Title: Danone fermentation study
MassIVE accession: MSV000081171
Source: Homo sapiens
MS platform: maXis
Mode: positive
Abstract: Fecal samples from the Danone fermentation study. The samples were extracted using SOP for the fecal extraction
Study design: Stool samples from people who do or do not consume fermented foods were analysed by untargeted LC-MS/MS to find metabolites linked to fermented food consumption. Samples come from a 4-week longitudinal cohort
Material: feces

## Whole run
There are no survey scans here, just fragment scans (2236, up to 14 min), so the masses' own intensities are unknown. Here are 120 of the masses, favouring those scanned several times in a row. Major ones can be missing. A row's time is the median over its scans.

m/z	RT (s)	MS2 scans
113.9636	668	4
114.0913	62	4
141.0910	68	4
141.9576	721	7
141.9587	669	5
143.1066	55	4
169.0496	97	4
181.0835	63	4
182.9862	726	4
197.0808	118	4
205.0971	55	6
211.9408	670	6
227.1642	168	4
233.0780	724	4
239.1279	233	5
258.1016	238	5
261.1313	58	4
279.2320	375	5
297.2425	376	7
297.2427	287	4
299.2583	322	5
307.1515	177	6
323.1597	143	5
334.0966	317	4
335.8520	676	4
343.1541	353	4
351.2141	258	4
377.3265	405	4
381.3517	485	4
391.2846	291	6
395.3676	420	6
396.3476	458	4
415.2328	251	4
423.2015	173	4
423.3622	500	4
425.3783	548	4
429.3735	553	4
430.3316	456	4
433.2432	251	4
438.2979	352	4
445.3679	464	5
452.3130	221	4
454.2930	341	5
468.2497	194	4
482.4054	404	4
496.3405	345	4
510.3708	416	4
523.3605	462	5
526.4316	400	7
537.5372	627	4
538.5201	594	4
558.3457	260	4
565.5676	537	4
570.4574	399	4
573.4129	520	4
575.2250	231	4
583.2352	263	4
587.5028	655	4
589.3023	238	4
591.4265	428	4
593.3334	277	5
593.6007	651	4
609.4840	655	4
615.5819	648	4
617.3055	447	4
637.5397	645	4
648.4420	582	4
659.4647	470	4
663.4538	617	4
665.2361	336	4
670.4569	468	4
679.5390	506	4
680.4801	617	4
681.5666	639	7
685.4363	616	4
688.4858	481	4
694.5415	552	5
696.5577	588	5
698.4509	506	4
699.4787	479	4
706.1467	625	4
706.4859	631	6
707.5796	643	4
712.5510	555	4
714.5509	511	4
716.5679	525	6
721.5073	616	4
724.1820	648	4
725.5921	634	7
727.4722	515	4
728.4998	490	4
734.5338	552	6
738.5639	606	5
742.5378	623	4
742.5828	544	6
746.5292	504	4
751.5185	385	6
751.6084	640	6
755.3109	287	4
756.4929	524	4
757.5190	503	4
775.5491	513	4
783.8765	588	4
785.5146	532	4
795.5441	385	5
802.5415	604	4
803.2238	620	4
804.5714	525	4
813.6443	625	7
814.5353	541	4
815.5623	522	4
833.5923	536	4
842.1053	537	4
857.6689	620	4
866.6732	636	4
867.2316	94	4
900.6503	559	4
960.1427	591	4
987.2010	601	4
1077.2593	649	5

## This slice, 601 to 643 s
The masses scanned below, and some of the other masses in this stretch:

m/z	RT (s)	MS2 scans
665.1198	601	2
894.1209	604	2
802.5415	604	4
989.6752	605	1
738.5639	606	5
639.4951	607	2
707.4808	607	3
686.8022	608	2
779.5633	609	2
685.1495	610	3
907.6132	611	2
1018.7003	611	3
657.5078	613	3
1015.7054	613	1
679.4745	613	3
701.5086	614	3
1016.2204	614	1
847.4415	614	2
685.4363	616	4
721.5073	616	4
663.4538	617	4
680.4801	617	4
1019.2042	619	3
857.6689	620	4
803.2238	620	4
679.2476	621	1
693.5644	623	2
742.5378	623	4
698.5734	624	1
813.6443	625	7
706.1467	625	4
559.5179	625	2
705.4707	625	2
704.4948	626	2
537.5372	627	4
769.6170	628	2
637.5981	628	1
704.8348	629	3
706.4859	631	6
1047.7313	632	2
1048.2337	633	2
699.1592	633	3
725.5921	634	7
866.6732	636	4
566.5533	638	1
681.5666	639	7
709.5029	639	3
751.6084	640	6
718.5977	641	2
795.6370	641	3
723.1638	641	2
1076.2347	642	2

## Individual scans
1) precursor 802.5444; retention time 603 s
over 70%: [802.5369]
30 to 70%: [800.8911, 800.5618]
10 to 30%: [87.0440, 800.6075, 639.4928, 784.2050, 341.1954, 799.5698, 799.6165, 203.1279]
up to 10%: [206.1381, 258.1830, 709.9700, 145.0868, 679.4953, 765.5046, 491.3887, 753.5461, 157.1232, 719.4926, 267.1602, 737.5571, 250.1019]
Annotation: Fragments with one fitting formula: 157.1232 C9H17O2+, 145.0868 C7H13O3+, 87.0440 C4H7O2+.

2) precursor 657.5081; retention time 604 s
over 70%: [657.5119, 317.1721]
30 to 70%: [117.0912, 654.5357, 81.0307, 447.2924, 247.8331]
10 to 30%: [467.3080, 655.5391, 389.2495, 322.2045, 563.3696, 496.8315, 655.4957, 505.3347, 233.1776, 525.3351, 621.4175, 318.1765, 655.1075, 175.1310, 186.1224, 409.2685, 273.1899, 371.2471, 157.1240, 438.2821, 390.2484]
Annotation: Fragments with one fitting formula: 117.0912 C6H13O2+.

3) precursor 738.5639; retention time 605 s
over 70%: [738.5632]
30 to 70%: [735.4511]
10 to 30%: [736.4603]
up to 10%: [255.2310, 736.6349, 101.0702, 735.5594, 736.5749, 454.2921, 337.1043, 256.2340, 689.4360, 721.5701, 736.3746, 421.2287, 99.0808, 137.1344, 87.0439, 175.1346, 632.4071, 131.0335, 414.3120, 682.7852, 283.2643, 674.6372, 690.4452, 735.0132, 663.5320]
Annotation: Fragments with one fitting formula: 101.0702 C4H9N2O+, 99.0808 C6H11O+, 87.0439 C4H7O2+.

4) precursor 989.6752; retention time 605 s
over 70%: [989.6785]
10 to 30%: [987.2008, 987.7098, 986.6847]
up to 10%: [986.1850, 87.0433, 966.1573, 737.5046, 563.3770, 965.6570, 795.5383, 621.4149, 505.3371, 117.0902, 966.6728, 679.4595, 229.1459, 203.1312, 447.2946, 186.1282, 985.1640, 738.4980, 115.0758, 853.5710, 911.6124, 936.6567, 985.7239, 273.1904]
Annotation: Fragments with one fitting formula: 115.0758 C6H11O2+, 87.0433 C4H7O2+.

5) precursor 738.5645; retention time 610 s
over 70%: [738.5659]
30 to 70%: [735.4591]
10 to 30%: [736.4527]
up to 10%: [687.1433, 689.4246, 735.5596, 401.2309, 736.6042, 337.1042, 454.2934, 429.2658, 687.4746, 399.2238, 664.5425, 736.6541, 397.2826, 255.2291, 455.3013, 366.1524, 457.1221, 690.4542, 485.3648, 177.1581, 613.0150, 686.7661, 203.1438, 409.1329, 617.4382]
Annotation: Best ion formula, uncertain: C44H77NNaO6+. Another ion of the same compound would help confirm this.

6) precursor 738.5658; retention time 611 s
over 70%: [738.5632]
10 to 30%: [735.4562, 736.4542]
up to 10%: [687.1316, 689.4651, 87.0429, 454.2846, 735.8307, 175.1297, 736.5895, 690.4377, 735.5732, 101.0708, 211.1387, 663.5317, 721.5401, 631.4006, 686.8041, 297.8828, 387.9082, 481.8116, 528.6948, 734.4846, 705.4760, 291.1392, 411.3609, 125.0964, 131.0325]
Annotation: Best ion formula, uncertain: C44H77NNaO6+. Another ion of the same compound would help confirm this.

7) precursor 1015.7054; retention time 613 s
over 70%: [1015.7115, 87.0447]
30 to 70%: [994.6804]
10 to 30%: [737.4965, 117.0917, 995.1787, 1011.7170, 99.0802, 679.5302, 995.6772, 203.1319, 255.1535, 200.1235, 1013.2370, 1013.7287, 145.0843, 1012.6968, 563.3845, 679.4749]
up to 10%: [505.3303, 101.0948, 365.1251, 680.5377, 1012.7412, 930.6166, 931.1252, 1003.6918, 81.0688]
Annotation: Fragments with one fitting formula: 117.0917 C6H13O2+, 87.0447 C4H7O2+.

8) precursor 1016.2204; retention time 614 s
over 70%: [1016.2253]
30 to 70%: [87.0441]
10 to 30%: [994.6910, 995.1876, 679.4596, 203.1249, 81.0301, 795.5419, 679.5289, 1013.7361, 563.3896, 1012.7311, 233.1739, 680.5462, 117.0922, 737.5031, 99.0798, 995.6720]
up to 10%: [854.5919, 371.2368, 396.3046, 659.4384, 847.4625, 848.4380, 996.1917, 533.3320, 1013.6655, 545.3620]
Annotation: Fragments with one fitting formula: 87.0441 C4H7O2+.

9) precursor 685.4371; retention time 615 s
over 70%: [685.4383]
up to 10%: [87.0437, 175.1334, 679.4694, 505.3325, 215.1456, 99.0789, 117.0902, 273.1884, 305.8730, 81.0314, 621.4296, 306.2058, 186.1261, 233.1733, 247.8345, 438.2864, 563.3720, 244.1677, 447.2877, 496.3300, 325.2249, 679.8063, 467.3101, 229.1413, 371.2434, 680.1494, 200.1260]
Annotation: Best ion formula, uncertain: C42H63NaO4P+. Another ion of the same compound would help confirm this.

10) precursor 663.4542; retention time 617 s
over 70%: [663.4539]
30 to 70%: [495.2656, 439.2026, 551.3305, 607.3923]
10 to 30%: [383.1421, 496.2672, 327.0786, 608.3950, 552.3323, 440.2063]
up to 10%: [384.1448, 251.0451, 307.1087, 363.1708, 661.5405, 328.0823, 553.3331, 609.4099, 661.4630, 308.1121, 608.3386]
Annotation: Neutral formula C42H63O4P ([M+H]+); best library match Tris(2,4-di-tert-butylphenyl)phosphate, SMILES CC(C)(C)c1ccc(OP(=O)(Oc2ccc(C(C)(C)C)cc2C(C)(C)C)Oc2ccc(C(C)(C)C)cc2C(C)(C)C)c(C(C)(C)C)c1.

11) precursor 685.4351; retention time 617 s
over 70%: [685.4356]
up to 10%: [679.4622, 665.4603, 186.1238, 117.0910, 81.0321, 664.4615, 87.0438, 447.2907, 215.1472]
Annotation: Elutes with scan 10, and together they fit one molecule, C42H63O4P, as [M+H]+ there and [M+Na]+ here. So this ion is probably C42H63NaO4P+.

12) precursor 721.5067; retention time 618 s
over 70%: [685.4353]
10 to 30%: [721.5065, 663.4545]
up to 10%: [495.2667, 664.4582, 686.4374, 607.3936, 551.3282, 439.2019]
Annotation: Best ion formula, uncertain: C44H70N2O4P+. Another ion of the same compound would help confirm this. Some main peaks are unassigned, so the spectrum may be mixed.

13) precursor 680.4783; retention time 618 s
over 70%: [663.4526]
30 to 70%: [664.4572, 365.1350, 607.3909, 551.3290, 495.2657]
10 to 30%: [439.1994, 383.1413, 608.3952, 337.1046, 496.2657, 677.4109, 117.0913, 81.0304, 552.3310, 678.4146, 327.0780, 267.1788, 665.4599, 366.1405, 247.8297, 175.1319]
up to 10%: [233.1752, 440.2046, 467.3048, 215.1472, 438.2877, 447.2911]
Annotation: Elutes with scan 10, and the two masses fit one molecule, C42H63O4P, as [M+H]+ there and [M+NH4]+ here. [M+NH4]+ of C42H63O4P, probably Tris(2,4-di-tert-butylphenyl)phosphate, CC(C)(C)c1ccc(OP(=O)(Oc2ccc(C(C)(C)C)cc2C(C)(C)C)Oc2ccc(C(C)(C)C)cc2C(C)(C)C)c(C(C)(C)C)c1.

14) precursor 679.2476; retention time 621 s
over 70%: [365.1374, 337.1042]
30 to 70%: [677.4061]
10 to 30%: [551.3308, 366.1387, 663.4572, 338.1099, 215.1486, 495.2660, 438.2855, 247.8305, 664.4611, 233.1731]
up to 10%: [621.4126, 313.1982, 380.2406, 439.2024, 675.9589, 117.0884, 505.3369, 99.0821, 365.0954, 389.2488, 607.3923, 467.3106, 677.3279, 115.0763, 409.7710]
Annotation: Best ion formula, uncertain: C35H35N8O5S+. This scan alone may not settle the call.
Candidates for C35H34N8O5S [M+H]+, with the chance of each:
  [C-]#[N+]C(=Cc1cc2c(s1)-c1ccc(N(C)CCOC(=O)NCc3ccc(COc4nc(N)nc5nc[nH]c45)cc3)cc1C2(C)C)C(=O)OC 0.13
  COC(=O)C(C#N)=Cc1cc2c(s1)-c1ccc(N(C)CCOC(=O)NCc3ccc(COc4nc(N)nc5nc[nH]c45)cc3)cc1C2(C)C 0.08
  not listed 0.79

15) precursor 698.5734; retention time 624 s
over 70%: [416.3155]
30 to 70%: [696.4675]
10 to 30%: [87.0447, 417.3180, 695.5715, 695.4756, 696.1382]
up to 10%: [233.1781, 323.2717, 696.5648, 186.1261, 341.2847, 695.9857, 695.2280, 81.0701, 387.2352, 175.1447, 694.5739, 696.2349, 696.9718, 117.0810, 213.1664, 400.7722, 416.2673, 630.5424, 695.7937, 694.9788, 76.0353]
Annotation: Best ion formula, uncertain: C44H76NO5+.
Candidates for C44H75NO5 [M+H]+, with the chance of each:
  CCCCCCCCC=CCCCCCCCC(=O)OC1CCC2(C)C(CCC3C2CCC2(C)C(C(C)CCC(=O)NCC(=O)O)CCC32)C1 0.20
  CCC=CCC=CCC=CCC=CCCC(CCCCCCCC(=O)NCC(=O)O)OC(=O)CCCCCCCC=CCCCCCCCC 0.05
  CCC=CCC=CCC=CCC=CCC=CCCCCCCCC(=O)OC(CCCCCCCCC)CCCCCCCC(=O)NCC(=O)O 0.04
  not listed 0.71

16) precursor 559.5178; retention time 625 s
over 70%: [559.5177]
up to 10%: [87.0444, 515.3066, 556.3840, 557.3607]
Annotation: The ion is C34H68N2NaO2+. Another ion of the same compound would help confirm this.

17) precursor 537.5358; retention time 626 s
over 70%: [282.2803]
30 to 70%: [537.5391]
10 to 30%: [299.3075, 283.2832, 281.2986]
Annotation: [M+H]+ of C34H68N2O2; a weak lead is N-[2-(hexadecanoylamino)ethyl]hexadecanamide, CCCCCCCCCCCCCCCC(=O)NCCNC(=O)CCCCCCCCCCCCCCC or something close to it. This scan alone may not settle the call.

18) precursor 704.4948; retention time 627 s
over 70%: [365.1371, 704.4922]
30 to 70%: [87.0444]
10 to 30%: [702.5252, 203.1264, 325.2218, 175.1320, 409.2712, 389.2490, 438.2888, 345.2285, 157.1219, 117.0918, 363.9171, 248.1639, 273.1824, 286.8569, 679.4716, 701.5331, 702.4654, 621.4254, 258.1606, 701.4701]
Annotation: Fragments with one fitting formula: 117.0918 C6H13O2+, 87.0444 C4H7O2+.

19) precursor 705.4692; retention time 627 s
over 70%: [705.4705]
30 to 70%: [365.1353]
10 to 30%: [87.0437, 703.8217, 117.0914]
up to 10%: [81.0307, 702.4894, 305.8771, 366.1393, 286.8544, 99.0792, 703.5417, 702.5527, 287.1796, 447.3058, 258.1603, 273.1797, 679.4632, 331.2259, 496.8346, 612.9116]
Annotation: Fragments with one fitting formula: 117.0914 C6H13O2+, 87.0437 C4H7O2+.

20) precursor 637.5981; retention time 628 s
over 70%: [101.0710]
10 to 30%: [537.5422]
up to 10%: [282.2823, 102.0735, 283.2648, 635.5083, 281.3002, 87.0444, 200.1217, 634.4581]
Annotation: Reads as inorganic or metal-containing ion. This scan alone may not settle the call.

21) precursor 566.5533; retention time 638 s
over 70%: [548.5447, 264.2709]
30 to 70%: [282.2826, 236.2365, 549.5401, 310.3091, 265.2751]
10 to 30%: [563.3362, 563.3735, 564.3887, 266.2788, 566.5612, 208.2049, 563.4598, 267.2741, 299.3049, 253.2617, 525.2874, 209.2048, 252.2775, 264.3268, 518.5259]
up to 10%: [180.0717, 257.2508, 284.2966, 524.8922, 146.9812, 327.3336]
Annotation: Best ion formula, uncertain: C36H72NO3+.

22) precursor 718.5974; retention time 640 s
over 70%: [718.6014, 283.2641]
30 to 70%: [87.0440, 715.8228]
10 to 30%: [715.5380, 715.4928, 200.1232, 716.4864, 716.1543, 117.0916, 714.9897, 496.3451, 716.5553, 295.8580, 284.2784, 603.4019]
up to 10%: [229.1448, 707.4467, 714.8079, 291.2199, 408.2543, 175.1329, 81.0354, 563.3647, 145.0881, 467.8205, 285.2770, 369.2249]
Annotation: Best ion formula, uncertain: C44H80NO6+.

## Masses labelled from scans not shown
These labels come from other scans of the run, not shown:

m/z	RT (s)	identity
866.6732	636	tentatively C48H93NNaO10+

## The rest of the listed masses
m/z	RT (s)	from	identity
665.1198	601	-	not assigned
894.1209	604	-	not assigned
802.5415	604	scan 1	not assigned
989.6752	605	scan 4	not assigned
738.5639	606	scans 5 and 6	tentatively C44H77NNaO6+
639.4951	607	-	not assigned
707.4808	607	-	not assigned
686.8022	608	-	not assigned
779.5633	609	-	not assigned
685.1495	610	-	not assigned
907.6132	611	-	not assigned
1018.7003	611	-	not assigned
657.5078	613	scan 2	not assigned
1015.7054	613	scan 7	not assigned
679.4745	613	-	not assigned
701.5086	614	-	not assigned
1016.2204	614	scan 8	not assigned
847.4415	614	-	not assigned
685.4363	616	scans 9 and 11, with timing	probably [M+Na]+ of the molecule that gives 663.4538 (putatively Tris(2,4-di-tert-butylphenyl)phosphate), usually a lab contaminant
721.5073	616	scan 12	tentatively C44H70N2O4P+ (the spectrum may be mixed)
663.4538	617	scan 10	putatively Tris(2,4-di-tert-butylphenyl)phosphate, C42H63O4P [M+H]+, usually a lab contaminant
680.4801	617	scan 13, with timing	probably [M+NH4]+ of the molecule that gives 663.4538 (putatively Tris(2,4-di-tert-butylphenyl)phosphate), usually a lab contaminant
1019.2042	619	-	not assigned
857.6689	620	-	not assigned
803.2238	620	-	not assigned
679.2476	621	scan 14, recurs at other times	tentatively C35H35N8O5S+ (perhaps background, or a peak's tail)
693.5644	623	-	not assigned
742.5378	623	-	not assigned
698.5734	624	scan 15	tentatively C44H76NO5+
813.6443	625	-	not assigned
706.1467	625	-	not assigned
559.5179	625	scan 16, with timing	probably [M+Na]+ of the molecule that gives 537.5372 (tentatively N-[2-(hexadecanoylamino)ethyl]hexadecanamide or an isomer), usually a lab contaminant
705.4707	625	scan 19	not assigned
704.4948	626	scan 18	not assigned
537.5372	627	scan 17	tentatively N-[2-(hexadecanoylamino)ethyl]hexadecanamide or an isomer, C34H68N2O2 [M+H]+, usually a lab contaminant
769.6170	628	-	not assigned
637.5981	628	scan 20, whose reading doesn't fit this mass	not assigned
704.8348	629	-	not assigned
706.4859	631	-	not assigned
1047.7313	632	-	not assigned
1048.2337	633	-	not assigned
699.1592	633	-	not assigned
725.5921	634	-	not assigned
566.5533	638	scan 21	tentatively C36H72NO3+
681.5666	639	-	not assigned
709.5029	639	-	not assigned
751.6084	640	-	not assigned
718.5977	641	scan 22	tentatively C44H80NO6+
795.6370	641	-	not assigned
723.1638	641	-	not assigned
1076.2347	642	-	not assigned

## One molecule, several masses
- At 617 s, 3 masses probably come from one molecule, putatively Tris(2,4-di-tert-butylphenyl)phosphate (C42H63O4P), usually a lab contaminant: 663.4538 [M+H]+, 685.4363 [M+Na]+ and 680.4801 [M+NH4]+.
- At 627 s, 2 masses probably come from one molecule, tentatively N-[2-(hexadecanoylamino)ethyl]hexadecanamide or an isomer (C34H68N2O2), usually a lab contaminant: 537.5372 [M+H]+ and 559.5179 [M+Na]+.